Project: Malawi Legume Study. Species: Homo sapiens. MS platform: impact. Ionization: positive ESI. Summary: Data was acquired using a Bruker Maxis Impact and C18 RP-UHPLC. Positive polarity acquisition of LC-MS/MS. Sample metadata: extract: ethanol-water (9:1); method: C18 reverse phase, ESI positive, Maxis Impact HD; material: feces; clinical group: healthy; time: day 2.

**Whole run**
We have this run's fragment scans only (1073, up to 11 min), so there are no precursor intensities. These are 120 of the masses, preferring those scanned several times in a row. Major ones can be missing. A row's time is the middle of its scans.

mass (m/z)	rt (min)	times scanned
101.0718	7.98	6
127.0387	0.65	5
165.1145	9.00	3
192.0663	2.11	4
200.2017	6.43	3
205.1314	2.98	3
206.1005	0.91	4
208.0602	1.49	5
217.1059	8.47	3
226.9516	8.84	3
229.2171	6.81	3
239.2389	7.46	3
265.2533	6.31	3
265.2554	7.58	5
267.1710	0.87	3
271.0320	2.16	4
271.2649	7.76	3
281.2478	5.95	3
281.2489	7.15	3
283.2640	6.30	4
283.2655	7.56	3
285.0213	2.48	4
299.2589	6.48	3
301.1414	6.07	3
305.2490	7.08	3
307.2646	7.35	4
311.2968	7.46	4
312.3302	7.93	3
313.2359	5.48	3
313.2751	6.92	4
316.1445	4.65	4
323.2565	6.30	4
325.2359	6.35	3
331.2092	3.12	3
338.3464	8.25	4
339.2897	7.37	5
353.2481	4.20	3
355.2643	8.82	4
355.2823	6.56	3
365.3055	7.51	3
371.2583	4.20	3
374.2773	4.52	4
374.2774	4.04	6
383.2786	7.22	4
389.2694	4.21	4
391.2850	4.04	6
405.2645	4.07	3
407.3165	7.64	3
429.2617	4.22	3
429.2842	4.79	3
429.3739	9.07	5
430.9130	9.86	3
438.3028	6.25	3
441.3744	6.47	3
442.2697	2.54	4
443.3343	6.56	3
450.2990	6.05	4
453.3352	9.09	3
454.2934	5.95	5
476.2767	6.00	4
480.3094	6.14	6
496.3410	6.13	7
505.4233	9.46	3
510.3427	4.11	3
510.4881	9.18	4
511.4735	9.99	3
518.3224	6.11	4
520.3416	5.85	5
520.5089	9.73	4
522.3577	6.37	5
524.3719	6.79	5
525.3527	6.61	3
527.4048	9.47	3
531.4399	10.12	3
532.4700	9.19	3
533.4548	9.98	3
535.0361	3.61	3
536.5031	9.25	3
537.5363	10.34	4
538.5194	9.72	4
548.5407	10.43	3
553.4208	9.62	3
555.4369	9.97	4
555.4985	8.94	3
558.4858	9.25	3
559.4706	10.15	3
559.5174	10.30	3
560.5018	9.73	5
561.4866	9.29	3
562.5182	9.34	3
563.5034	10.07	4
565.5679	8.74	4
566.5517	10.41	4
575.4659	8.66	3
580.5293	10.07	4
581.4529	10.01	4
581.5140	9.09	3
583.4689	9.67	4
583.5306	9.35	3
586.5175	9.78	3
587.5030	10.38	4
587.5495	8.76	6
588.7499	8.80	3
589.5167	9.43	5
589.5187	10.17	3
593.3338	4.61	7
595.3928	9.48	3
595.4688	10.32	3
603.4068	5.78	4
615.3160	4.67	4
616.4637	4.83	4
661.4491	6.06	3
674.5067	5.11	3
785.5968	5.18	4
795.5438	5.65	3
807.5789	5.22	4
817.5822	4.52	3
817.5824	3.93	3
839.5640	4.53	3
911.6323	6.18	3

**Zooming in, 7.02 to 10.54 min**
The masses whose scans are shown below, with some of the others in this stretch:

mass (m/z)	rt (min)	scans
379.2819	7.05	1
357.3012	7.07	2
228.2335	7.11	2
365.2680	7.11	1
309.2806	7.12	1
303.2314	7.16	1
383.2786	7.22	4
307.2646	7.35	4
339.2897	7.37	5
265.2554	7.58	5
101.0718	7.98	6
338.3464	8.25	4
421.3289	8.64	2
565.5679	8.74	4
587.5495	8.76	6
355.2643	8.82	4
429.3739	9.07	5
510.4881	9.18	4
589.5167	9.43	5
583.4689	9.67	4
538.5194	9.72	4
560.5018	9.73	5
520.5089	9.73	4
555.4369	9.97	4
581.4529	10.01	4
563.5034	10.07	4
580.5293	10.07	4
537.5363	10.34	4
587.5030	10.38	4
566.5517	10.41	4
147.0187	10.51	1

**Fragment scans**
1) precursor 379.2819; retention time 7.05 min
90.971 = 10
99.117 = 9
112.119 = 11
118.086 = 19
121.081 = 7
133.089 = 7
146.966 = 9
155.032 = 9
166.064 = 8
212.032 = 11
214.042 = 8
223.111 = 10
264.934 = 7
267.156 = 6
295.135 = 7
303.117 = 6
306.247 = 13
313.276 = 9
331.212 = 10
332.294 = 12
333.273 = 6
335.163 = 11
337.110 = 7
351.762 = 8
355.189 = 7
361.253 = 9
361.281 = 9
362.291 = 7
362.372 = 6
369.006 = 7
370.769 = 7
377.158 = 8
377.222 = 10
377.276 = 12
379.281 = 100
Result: Ion formula probably C23H39O4+. A better scan would help confirm this.

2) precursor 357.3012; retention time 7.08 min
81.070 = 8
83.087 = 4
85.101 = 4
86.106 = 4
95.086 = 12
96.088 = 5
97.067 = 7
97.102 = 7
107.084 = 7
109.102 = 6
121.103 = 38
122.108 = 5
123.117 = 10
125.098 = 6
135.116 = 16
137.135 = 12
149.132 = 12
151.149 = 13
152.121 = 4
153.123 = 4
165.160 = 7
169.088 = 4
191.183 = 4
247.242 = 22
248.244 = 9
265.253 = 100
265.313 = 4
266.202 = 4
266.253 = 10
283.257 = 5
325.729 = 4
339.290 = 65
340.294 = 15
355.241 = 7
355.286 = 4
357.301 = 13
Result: Tentative: MG 18:1 (C21H40O4, [M+H]+). Compound class: monoacylglycerol.
Annotated peaks:
- 357.301 = C21H41O4+ precursor
- 339.290 = C21H39O3+ (loss of H2O)
- 265.253 = C18H33O+ (loss of C3H8O3)
- 247.242 = C18H31+
- 151.149 = C11H19+
- 149.132 = C11H17+
- 135.116 = C10H15+
- 123.117 = C9H15+
- 121.103 = C9H13+
- 109.102 = C8H13+
- 97.102 = C7H13+
- 95.086 = C7H11+
- 85.101 = C6H13+
- 83.087 = C6H11+
- 81.070 = C6H9+

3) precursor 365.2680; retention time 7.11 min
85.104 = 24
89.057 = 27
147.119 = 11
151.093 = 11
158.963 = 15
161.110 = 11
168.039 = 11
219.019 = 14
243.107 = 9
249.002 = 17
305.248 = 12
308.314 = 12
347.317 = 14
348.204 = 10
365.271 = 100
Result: Ion formula probably C22H37O4+. A better scan would help confirm this.

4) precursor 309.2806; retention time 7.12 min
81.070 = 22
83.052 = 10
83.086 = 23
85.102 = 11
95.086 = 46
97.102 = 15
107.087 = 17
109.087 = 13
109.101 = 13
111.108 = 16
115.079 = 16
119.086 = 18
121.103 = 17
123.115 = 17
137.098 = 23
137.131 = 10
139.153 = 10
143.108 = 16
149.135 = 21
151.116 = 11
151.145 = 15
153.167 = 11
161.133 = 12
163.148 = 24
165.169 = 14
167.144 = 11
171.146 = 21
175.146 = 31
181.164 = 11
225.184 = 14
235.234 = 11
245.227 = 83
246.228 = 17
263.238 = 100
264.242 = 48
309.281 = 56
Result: A weak lead: FA 18:2 ethyl ester, C20H36O2, [M+H]+. (p = 0.51).
Annotated peaks:
- 309.281 = C20H37O2+ precursor
- 263.238 = C18H31O+ (loss of C2H6O)
- 245.227 = C18H29+
- 225.184 = C14H25O2+ (loss of C6H12)
- 167.144 = C11H19O+
- 163.148 = C12H19+
- 161.133 = C12H17+
- 143.108 = C8H15O2+
- 137.131 = C10H17+
- 137.098 = C9H13O+
- 123.115 = C9H15+
- 119.086 = C9H11+
- 109.101 = C8H13+
- 107.087 = C8H11+
- 97.102 = C7H13+
- 95.086 = C7H11+
- 85.102 = C6H13+
- 83.086 = C6H11+
- 81.070 = C6H9+

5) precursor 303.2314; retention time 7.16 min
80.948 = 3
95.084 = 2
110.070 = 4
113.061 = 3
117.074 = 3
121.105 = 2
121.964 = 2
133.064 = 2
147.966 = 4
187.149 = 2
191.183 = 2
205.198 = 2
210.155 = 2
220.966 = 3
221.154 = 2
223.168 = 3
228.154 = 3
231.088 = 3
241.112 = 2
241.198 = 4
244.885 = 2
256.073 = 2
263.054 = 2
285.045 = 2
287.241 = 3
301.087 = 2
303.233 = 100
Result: Ion formula probably C20H31O2+. A better scan would help confirm this.

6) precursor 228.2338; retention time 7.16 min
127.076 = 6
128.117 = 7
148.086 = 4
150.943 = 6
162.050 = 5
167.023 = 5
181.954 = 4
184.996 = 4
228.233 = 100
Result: Composition C14H30NO+; not identified further. A better scan would help confirm this.

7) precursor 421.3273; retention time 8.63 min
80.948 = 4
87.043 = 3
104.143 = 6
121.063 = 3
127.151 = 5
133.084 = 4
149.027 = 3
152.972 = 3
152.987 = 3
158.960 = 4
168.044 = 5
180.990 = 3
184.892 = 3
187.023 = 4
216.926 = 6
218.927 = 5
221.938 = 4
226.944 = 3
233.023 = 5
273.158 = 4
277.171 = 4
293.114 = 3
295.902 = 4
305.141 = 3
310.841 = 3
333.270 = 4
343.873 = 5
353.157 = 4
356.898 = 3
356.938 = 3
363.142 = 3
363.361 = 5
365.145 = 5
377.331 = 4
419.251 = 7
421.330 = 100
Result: Ion formula probably C26H45O4+. A better scan would help confirm this.

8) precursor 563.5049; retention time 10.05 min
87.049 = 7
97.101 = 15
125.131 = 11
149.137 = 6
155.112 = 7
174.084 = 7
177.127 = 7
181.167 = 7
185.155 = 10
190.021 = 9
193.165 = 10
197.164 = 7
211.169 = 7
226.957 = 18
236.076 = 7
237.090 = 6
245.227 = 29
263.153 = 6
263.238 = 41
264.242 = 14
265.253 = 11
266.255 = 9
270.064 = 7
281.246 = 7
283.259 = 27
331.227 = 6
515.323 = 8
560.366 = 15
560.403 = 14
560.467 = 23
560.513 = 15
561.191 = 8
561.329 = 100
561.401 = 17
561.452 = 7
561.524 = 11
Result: Ion formula probably C36H67O4+. Some main peaks are unassigned, so the spectrum may be mixed.

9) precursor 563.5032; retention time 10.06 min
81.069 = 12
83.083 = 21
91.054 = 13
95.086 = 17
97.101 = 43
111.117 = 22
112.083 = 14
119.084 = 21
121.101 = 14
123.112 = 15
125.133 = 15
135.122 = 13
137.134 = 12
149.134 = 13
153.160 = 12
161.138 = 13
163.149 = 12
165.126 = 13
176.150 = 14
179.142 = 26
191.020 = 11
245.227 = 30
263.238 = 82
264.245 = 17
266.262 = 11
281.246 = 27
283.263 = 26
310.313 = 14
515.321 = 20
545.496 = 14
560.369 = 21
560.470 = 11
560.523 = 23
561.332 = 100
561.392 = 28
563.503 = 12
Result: Ion formula probably C36H67O4+. (p = 0.57).
Annotated peaks:
- 563.503 = C36H67O4+ precursor
- 545.496 = C36H65O3+ (loss of H2O)
- 283.263 = C18H35O2+
- 281.246 = C18H33O2+
- 263.238 = C18H31O+
- 245.227 = C18H29+
- 179.142 = C12H19O+
- 165.126 = C11H17O+
- 163.149 = C12H19+
- 149.134 = C11H17+
- 137.134 = C10H17+
- 125.133 = C9H17+
- 121.101 = C9H13+
- 119.084 = C9H11+
- 111.117 = C8H15+
- 97.101 = C7H13+
- 95.086 = C7H11+
- 91.054 = C7H7+
- 81.069 = C6H9+
Candidates for C36H66O4 [M+H]+, with the chance of each:
- [(Z)-octadec-9-enoyl] (Z)-12-hydroxyoctadec-9-enoate, CCCCCCCCC=CCCCCCCCC(=O)OC(=O)CCCCCCCC=CCC(O)CCCCCC: 0.04
- FAHFA 36:2, CCCCCC=CCC=CCCCCCCCC(=O)OC(CCCCCCCCC)CCCCCCCC(=O)O: 0.03
- 18-[(9Z,12Z)-octadeca-9,12-dienoyl]oxyoctadecanoic acid, CCCCCC=CCC=CCCCCCCCC(=O)OCCCCCCCCCCCCCCCCCC(=O)O: 0.03
- other: 0.90

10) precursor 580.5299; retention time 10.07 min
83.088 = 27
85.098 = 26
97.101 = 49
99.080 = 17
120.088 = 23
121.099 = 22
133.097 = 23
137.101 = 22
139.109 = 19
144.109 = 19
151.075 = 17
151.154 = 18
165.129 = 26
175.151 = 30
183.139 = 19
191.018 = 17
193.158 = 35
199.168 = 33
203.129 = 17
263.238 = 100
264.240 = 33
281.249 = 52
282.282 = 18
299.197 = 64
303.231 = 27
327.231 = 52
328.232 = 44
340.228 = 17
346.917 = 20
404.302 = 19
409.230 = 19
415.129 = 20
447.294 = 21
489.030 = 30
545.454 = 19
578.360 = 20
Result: Ion formula probably C36H70NO4+. Some main peaks are unassigned, so the spectrum may be mixed.

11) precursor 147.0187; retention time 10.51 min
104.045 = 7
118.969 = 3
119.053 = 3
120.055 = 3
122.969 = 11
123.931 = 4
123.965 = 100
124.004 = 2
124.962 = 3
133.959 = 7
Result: Likely inorganic or metal-containing ion. (p = 0.80)

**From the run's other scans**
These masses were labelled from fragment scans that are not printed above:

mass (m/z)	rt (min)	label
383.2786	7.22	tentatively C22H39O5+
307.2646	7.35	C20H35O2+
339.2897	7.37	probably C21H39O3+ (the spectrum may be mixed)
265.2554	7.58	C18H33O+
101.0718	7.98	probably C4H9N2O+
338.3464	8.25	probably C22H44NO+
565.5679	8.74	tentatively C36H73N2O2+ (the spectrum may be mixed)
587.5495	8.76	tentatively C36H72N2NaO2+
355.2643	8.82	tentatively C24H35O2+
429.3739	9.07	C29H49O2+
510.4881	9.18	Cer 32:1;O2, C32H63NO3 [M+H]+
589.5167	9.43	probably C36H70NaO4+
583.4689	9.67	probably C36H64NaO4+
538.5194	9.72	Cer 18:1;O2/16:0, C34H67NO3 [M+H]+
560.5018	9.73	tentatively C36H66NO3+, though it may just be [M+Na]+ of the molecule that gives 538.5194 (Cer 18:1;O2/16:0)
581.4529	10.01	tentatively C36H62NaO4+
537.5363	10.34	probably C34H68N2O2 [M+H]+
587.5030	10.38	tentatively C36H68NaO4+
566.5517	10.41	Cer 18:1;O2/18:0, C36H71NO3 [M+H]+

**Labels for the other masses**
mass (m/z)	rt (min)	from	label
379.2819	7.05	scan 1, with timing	tentatively C23H39O4+, though it may just be [M+Na]+ of the molecule that gives 357.3012 (tentatively MG 18:1 or an isomer)
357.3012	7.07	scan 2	tentatively MG 18:1 or an isomer, C21H40O4 [M+H]+
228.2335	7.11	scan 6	probably C14H30NO+
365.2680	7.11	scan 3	tentatively C22H37O4+
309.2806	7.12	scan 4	tentatively FA 18:2 ethyl ester, C20H36O2 [M+H]+
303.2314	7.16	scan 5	tentatively C20H31O2+
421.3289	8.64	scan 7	tentatively C26H45O4+
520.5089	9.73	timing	probably [M+H-H2O]+ of the molecule that gives 538.5194 (Cer 18:1;O2/16:0)
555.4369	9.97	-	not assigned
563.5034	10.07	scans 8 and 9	tentatively C36H67O4+ (the spectrum may be mixed)
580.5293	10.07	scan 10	tentatively C36H70NO4+ (the spectrum may be mixed)
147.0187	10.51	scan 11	probably an inorganic or metal-containing ion

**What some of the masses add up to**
- At 9.72 min, 2 masses probably come from one molecule, Cer 18:1;O2/16:0 (C34H67NO3): 538.5194 [M+H]+ and 520.5089 [M+H-H2O]+.